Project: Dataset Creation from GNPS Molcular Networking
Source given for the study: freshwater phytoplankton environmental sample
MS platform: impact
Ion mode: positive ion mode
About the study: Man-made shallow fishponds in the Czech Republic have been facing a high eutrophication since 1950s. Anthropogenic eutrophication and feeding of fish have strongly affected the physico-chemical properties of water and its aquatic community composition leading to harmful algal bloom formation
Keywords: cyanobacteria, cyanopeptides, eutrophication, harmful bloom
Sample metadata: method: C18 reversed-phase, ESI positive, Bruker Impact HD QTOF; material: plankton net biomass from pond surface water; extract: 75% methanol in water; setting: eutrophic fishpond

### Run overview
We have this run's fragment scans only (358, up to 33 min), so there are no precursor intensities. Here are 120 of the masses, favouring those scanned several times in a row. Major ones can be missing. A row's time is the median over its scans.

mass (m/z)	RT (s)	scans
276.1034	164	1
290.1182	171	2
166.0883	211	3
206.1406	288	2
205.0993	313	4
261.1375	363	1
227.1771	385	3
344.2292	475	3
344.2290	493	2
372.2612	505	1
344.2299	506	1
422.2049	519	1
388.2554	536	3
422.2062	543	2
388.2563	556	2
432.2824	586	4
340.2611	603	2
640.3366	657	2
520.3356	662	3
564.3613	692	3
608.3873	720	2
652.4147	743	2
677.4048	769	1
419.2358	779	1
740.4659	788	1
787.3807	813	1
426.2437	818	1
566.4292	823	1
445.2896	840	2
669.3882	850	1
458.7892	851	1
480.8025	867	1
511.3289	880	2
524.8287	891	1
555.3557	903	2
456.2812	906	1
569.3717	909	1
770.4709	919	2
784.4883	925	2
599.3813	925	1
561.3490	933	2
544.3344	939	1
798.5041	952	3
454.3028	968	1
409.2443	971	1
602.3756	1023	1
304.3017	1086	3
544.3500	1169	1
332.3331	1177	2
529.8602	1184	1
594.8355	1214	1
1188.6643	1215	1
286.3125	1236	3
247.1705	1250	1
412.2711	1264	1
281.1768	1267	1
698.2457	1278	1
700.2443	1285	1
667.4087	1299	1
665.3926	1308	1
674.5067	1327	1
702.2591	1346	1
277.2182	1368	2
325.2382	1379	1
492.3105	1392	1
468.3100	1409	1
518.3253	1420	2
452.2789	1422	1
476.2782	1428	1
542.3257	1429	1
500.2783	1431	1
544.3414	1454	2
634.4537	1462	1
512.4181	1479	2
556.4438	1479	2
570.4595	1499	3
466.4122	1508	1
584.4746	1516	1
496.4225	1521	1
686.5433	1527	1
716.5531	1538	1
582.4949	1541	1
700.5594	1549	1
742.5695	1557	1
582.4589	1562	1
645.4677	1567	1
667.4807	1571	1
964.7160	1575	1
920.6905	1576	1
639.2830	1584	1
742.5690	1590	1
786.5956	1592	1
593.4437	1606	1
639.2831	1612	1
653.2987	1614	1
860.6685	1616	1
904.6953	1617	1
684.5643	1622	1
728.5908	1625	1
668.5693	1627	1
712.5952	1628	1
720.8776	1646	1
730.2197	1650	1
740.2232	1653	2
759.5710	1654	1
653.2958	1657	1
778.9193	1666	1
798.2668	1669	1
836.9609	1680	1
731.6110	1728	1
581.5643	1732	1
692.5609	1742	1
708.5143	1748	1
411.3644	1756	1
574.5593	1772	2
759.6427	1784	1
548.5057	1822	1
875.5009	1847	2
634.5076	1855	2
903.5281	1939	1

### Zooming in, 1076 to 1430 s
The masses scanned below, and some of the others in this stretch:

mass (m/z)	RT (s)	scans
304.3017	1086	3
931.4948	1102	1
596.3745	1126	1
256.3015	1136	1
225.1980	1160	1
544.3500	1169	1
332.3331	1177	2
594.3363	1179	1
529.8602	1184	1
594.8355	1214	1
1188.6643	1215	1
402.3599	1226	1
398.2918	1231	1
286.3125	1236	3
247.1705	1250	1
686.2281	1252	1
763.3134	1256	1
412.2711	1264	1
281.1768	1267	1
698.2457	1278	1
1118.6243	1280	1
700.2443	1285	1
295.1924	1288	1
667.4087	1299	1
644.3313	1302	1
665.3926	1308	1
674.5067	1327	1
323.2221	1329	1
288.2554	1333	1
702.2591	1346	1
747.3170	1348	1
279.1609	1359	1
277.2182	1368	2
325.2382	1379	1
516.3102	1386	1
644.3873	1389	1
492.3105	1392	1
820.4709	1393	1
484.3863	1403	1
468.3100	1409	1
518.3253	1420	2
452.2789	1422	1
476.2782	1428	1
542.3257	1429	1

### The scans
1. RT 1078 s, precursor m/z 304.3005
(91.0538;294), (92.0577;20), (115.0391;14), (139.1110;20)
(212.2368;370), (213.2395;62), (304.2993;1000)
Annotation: Benzododecinium, CCCCCCCCCCCC[N+](C)(C)Cc1ccccc1 or a close isomer (C21H38N, [M]+). Confidence 0.96.
Fragment ions: 91.0538: C7H7+; 212.2368: C14H30N+ (loss of C7H8); 304.2993: C21H38N+ precursor

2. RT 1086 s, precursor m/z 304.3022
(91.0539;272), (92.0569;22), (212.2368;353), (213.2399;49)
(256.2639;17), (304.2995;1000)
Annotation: Benzododecinium, CCCCCCCCCCCC[N+](C)(C)Cc1ccccc1 or a close isomer (C21H38N, [M]+). Confidence 0.97. Likely class: Benzene and substituted derivatives.
Fragment ions: 91.0539: C7H7+; 212.2368: C14H30N+ (loss of C7H8); 304.2995: C21H38N+ precursor

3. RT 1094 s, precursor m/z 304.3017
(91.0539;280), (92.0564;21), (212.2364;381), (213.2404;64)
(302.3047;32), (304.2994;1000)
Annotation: Benzododecinium, CCCCCCCCCCCC[N+](C)(C)Cc1ccccc1 or a close isomer (C21H38N, [M]+). Confidence 0.97.
Fragment ions: 91.0539: C7H7+; 212.2364: C14H30N+ (loss of C7H8); 304.2994: C21H38N+ precursor

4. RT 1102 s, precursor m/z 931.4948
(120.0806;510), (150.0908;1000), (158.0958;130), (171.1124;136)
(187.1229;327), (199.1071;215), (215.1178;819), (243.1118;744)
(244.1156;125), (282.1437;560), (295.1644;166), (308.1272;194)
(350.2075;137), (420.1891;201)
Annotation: Low-mass fragments fit 158.0958 C11H12N+, 120.0806 C8H10N+. No formula scored well. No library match.

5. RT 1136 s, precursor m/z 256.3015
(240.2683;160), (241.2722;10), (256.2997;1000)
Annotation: Ion formula C17H38N+; adduct and structure open. Confidence 0.99.
Fragment ions: 240.2683: C16H34N+ (loss of CH4); 256.2997: C17H38N+ precursor
Possible structures for C17H38N [M]+ (probability): 16% Trimethyltetradecylammonium, CCCCCCCCCCCCCC[N+](C)(C)C; 84% other

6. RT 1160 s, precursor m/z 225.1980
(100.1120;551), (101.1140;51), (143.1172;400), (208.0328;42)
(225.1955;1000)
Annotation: Best structure, with high confidence: Dicyclohexylurea, O=C(NC1CCCCC1)NC1CCCCC1 (C13H24N2O, [M+H]+). Confidence 0.90. Likely class: Organic carbonic acids and derivatives.
Fragment ions: 100.1120: C6H14N+ (loss of C7H11NO); 143.1172: C7H15N2O+ (loss of C6H10); 225.1955: C13H25N2O+ precursor
Possible structures for C13H24N2O [M+H]+ (probability): 90% Dicyclohexylurea, O=C(NC1CCCCC1)NC1CCCCC1; 10% other

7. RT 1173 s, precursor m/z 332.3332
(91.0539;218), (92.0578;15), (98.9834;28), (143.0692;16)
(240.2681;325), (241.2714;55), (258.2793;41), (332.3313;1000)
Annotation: Benzyl-dimethyl-tetradecylammonium, CCCCCCCCCCCCCC[N+](C)(C)Cc1ccccc1 or a close isomer (C23H42N, [M]+). Confidence 0.96. Likely class: Benzene and substituted derivatives.
Fragment ions: 91.0539: C7H7+; 240.2681: C16H34N+ (loss of C7H8); 332.3313: C23H42N+ precursor

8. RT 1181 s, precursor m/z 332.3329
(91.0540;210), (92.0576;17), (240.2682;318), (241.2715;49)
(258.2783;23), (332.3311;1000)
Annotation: Benzyl-dimethyl-tetradecylammonium, CCCCCCCCCCCCCC[N+](C)(C)Cc1ccccc1 or a close isomer (C23H42N, [M]+). Confidence 0.97. Likely class: Benzene and substituted derivatives.
Fragment ions: 91.0540: C7H7+; 240.2682: C16H34N+ (loss of C7H8); 332.3311: C23H42N+ precursor

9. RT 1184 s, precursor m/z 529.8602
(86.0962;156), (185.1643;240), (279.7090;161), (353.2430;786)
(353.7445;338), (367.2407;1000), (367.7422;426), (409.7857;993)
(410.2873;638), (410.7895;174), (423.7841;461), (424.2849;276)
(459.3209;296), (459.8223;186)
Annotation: Low-mass fragments fit 86.0962 C5H12N+. No formula scored well. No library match.

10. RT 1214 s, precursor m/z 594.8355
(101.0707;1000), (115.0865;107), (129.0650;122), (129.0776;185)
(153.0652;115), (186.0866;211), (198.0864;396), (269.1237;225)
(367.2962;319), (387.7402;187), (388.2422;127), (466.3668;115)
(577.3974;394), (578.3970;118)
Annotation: Low-mass fragments fit 129.0650 C5H9N2O2+, 115.0865 C5H11N2O+, 101.0707 C4H9N2O+. No formula scored well. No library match.

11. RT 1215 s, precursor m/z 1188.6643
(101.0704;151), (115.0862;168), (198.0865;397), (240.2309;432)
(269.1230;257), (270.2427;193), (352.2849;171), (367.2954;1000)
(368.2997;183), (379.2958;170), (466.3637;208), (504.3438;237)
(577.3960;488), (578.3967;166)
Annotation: Low-mass fragments fit 115.0862 C5H11N2O+, 101.0704 C4H9N2O+. No formula scored well. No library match.

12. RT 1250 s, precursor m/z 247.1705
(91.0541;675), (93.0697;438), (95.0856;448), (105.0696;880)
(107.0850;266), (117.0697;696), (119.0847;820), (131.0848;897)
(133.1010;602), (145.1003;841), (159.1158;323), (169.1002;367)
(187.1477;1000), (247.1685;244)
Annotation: Ion formula C16H23O2+; adduct and structure open. Confidence 1.00.
Fragment ions: 91.0541: C7H7+ (loss of C9H16O2); 93.0697: C7H9+ (loss of C9H14O2); 95.0856: C7H11+ (loss of C9H12O2); 105.0696: C8H9+ (loss of C8H14O2); 107.0850: C8H11+ (loss of C8H12O2); 117.0697: C9H9+ (loss of C7H14O2); 119.0847: C9H11+ (loss of C7H12O2); 131.0848: C10H11+ (loss of C6H12O2); 145.1003: C11H13+ (loss of C5H10O2); 159.1158: C12H15+ (loss of C4H8O2); 169.1002: C13H13+; 187.1477: C14H19+ (loss of C2H4O2); 247.1685: C16H23O2+ precursor

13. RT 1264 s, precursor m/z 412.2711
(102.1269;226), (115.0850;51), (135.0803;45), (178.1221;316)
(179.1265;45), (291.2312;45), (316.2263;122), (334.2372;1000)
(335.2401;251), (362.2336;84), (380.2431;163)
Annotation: Best ion formula, uncertain: C22H38NO6+. Confidence 0.69.
Fragment ions: 102.1269: C6H16N+; 135.0803: C9H11O+; 178.1221: C11H16NO+; 291.2312: C19H31O2+ (loss of C3H7NO4); 316.2263: C20H30NO2+; 334.2372: C20H32NO3+ (loss of C2H6O3); 362.2336: C21H32NO4+; 380.2431: C21H34NO5+ (loss of CH4O)

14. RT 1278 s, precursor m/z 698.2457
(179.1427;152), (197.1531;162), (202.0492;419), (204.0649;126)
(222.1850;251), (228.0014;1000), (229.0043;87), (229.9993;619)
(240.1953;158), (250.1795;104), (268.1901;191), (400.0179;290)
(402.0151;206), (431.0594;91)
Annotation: Best ion formula, uncertain: C35H45BrN3O7+. Confidence 0.57.
Fragment ions: 179.1427: C12H19O+; 197.1531: C12H21O2+; 202.0492: C11H8NO3+; 204.0649: C11H10NO3+; 222.1850: C14H24NO+; 228.0014: C9H11BrNO+; 240.1953: C14H26NO2+; 250.1795: C15H24NO2+; 268.1901: C15H26NO3+; 400.0179: C19H15BrNO4+; 402.0151: C15H17BrNO7+; 431.0594: C20H20BrN2O4+

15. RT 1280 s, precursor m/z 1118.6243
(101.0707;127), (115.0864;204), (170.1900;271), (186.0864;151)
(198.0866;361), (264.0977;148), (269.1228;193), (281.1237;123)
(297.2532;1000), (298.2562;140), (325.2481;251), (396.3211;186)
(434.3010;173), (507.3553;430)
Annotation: Likely formula C51H83N13O15 ([M+H]+, ion C51H84N13O15+). Confidence 0.74.
Fragment ions: 101.0707: C4H9N2O+; 115.0864: C5H11N2O+; 170.1900: C11H24N+; 186.0864: C7H12N3O3+; 198.0866: C8H12N3O3+; 297.2532: C17H33N2O2+; 325.2481: C18H33N2O3+; 396.3211: C22H42N3O3+
Possible structures for C51H83N13O15 [M+H]+ (probability): 39% Minutissamide A, CC=C1NC(=O)C(CC(N)=O)NC(=O)C(=CC)NC(=O)C(C(C)C)NC(=O)C(O)C(C(C)CCCCCCCC)NC(=O)C2CCCN2C(=O)C(CC(N)=O)N(C)C(=O)C(C(C)O)NC(=O)C(C)NC(=O)C(CC(N)=O)NC1=O; 61% other

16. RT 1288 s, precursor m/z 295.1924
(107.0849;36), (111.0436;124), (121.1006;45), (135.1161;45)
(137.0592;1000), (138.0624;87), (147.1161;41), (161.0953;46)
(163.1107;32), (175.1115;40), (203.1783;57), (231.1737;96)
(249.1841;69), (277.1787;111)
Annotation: Likely formula C17H26O4 ([M+H]+, ion C17H27O4+). Confidence 0.83.
Fragment ions: 111.0436: C6H7O2+ (loss of C11H20O2); 121.1006: C9H13+ (loss of C8H14O4); 135.1161: C10H15+ (loss of C7H12O4); 137.0592: C8H9O2+ (loss of C9H18O2); 147.1161: C11H15+ (loss of C6H12O4); 161.0953: C11H13O+ (loss of C6H14O3); 203.1783: C15H23+ (loss of C2H4O4); 231.1737: C16H23O+ (loss of CH2O2 + H2O); 249.1841: C16H25O2+ (loss of CH2O2); 277.1787: C17H25O3+ (loss of H2O)

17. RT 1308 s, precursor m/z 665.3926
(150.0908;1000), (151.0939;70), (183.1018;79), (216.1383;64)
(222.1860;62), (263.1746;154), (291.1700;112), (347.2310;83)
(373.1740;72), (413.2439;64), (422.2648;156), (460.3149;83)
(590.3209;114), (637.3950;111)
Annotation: Likely formula C37H52N4O7 ([M+H]+, ion C37H53N4O7+). Confidence 0.95. Likely class: Peptidomimetics.
Fragment ions: 150.0908: C9H12NO+; 183.1018: C10H15O3+; 216.1383: C14H18NO+; 222.1860: C14H24NO+; 263.1746: C15H23N2O2+; 291.1700: C16H23N2O3+; 347.2310: C20H31N2O3+; 373.1740: C20H25N2O5+; 422.2648: C22H36N3O5+; 460.3149: C26H42N3O4+; 590.3209: C34H44N3O6+ (loss of C3H9NO); 637.3950: C36H53N4O6+ (loss of CO)

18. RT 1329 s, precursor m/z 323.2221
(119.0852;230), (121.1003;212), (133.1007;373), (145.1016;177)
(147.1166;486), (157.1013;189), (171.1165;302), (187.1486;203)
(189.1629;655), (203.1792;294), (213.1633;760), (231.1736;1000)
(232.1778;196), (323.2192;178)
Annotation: Ion formula C19H31O4+; adduct and structure open. Confidence 1.00.
Fragment ions: 119.0852: C9H11+; 121.1003: C9H13+; 145.1016: C11H13+ (loss of C8H18O4); 147.1166: C11H15+ (loss of C8H16O4); 157.1013: C12H13+; 171.1165: C13H15+; 187.1486: C14H19+ (loss of C5H12O4); 189.1629: C14H21+ (loss of C5H10O4); 203.1792: C15H23+ (loss of C4H8O4); 213.1633: C16H21+; 231.1736: C16H23O+ (loss of C3H8O3); 323.2192: C19H31O4+ precursor

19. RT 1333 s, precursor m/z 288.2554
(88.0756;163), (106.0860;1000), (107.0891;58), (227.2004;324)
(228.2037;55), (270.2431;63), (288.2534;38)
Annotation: Lauryl diethanolamide, CCCCCCCCCCCC(=O)N(CCO)CCO or a close isomer (C16H33NO3, [M+H]+). Confidence 0.98. Likely class: Fatty Acyls.
Fragment ions: 88.0756: C4H10NO+; 106.0860: C4H12NO2+ (loss of C12H22O); 227.2004: C14H27O2+ (loss of C2H7NO); 270.2431: C16H32NO2+ (loss of H2O); 288.2534: C16H34NO3+ precursor
Possible structures for C16H33NO3 [M+H]+ (probability): 16% Lauryl diethanolamide, CCCCCCCCCCCC(=O)N(CCO)CCO; 84% other

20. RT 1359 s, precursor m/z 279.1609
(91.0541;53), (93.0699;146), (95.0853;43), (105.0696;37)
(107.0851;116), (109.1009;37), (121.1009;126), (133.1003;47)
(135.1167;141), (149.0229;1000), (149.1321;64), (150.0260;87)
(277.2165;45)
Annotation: Likely formula C16H22O4 ([M+H]+, ion C16H23O4+). Confidence 0.98.
Fragment ions: 91.0541: C7H7+ (loss of C9H16O4); 93.0699: C7H9+ (loss of C9H14O4); 95.0853: C7H11+ (loss of C9H12O4); 107.0851: C8H11+ (loss of C8H12O4); 121.1009: C9H13+ (loss of C7H10O4); 135.1167: C10H15+ (loss of C6H8O4); 149.0229: C8H5O3+ (loss of C8H18O); 149.1321: C11H17+ (loss of C5H6O4)

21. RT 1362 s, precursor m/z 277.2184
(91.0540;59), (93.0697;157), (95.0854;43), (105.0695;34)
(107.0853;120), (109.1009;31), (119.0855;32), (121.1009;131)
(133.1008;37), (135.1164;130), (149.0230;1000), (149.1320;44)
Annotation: Ion formula C18H29O2+; adduct and structure open. Some main peaks are unassigned, so the spectrum may be mixed.

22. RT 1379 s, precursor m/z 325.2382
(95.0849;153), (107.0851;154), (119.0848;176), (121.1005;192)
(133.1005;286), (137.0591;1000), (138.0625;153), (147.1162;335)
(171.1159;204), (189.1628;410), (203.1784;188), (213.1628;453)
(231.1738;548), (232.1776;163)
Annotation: Ion C19H33O4+; neutral C19H32O4, RDBE 4; structure open.
Fragment ions: 95.0849: C7H11+; 107.0851: C8H11+; 119.0848: C9H11+; 121.1005: C9H13+; 137.0591: C8H9O2+ (loss of C11H24O2); 147.1162: C11H15+ (loss of C8H18O4); 171.1159: C13H15+; 189.1628: C14H21+ (loss of C5H12O4); 203.1784: C15H23+ (loss of C4H10O4); 213.1628: C16H21+; 231.1738: C16H23O+

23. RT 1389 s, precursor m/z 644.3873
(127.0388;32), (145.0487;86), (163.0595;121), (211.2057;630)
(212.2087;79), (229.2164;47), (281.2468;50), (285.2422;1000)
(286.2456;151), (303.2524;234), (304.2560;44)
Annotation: Best ion formula, uncertain: C29H58NO14+.
Fragment ions: 145.0487: C6H9O4+; 163.0595: C6H11O5+; 211.2057: C14H27O+; 229.2164: C14H29O2+; 281.2468: C18H33O2+; 285.2422: C17H33O3+; 303.2524: C17H35O4+

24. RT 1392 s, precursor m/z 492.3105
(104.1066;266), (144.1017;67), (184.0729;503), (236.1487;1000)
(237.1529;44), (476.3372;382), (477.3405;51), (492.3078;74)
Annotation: lysophosphatidylcholine; LPC 16:2; C24H46NO7P; [M+H]+.
Fragment ions: 104.1066: C5H14NO+; 144.1017: C7H14NO2+; 184.0729: C5H15NO4P+; 492.3078: C24H47NO7P+ precursor

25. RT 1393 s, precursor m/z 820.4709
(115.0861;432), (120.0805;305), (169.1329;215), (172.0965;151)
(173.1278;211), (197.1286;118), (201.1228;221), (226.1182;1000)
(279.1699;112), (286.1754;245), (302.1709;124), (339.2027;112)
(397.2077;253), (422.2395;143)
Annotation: Low-mass fragments fit 120.0805 C8H10N+, 115.0861 C5H11N2O+. No formula scored well. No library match.

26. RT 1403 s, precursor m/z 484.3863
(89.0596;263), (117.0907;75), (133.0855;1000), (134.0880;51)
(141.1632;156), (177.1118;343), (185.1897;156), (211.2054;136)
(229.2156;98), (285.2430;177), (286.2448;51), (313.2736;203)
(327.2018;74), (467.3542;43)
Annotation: [M+NH4]+ of C24H50O8; a weak lead is CCCCCCCCCCOCCOCCOCCOCCOCCOCCOCCO or something close to it. Confidence 0.52. Likely class: Organooxygen compounds.
Fragment ions: 89.0596: C4H9O2+; 117.0907: C6H13O2+; 141.1632: C10H21+; 177.1118: C8H17O4+; 185.1897: C12H25O+; 211.2054: C14H27O+; 229.2156: C14H29O2+; 327.2018: C14H31O8+ (loss of C10H23N); 467.3542: C24H51O8+ (loss of NH3)

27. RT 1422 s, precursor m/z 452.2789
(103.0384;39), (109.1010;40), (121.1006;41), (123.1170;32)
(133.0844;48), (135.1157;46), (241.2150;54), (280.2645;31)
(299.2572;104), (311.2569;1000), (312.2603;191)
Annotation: Level 3: LPE 16:1 | C21H42NO7P | [M+H]+.
Fragment ions: 109.1010: C8H13+; 121.1006: C9H13+; 135.1157: C10H15+; 241.2150: C15H29O2+; 299.2572: C18H35O3+ (loss of C3H8NO4P); 311.2569: C19H35O3+ (loss of C2H8NO4P)

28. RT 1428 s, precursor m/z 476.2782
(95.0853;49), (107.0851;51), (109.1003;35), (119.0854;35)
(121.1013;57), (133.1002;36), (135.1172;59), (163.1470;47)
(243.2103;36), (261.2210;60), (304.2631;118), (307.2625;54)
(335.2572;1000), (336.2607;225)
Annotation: LPE 18:3, C23H42NO7P, [M+H]+; lysophosphatidylethanolamine by its class-specific fragments. The chain is known only by its carbons and double bonds.
Fragment ions: 95.0853: C7H11+; 107.0851: C8H11+; 121.1013: C9H13+; 135.1172: C10H15+; 163.1470: C12H19+; 261.2210: C18H29O+; 304.2631: C20H34NO+ (loss of C3H9O6P); 307.2625: C20H35O2+ (loss of C3H8NO5P); 335.2572: C21H35O3+ (loss of C2H8NO4P)

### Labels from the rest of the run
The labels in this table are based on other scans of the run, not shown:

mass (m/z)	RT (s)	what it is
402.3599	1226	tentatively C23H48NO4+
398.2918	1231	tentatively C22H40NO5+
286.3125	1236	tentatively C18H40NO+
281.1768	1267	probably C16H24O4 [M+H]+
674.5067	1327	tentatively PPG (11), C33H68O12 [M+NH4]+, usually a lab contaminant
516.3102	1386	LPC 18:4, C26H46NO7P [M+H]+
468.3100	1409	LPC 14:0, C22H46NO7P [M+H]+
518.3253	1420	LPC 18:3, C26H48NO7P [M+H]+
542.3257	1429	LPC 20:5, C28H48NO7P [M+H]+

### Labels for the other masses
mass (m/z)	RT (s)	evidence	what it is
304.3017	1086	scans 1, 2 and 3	Benzododecinium or an isomer, C21H38N [M]+, usually a lab contaminant
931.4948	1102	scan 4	no label
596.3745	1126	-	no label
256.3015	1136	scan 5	C17H38N+
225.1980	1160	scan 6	Dicyclohexylurea, C13H24N2O [M+H]+, usually a lab contaminant
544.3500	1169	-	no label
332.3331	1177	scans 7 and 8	Benzyl-dimethyl-tetradecylammonium or an isomer, C23H42N [M]+, usually a lab contaminant
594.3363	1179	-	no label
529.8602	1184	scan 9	no label
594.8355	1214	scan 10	no label
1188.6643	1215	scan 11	no label
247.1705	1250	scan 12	C16H23O2+
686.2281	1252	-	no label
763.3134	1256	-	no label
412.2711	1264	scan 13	tentatively C22H38NO6+
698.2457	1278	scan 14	tentatively C35H45BrN3O7+
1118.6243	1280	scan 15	probably C51H83N13O15 [M+H]+
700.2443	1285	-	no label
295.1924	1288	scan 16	probably C17H26O4 [M+H]+
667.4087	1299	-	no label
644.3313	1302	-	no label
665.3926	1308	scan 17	probably C37H52N4O7 [M+H]+
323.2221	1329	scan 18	C19H31O4+
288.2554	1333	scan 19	Lauryl diethanolamide or an isomer, C16H33NO3 [M+H]+, usually a lab contaminant
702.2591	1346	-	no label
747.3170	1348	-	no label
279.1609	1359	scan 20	probably C16H22O4 [M+H]+
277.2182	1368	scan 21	probably C18H29O2+ (the spectrum may be mixed)
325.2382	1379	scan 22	C19H33O4+
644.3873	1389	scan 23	tentatively C29H58NO14+
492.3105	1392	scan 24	LPC 16:2, C24H46NO7P [M+H]+
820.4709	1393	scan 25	no label
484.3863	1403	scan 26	tentatively CCCCCCCCCCOCCOCCOCCOCCOCCOCCOCCO or an isomer, C24H50O8 [M+NH4]+, usually a lab contaminant
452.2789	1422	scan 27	LPE 16:1, C21H42NO7P [M+H]+
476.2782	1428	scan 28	LPE 18:3, C23H42NO7P [M+H]+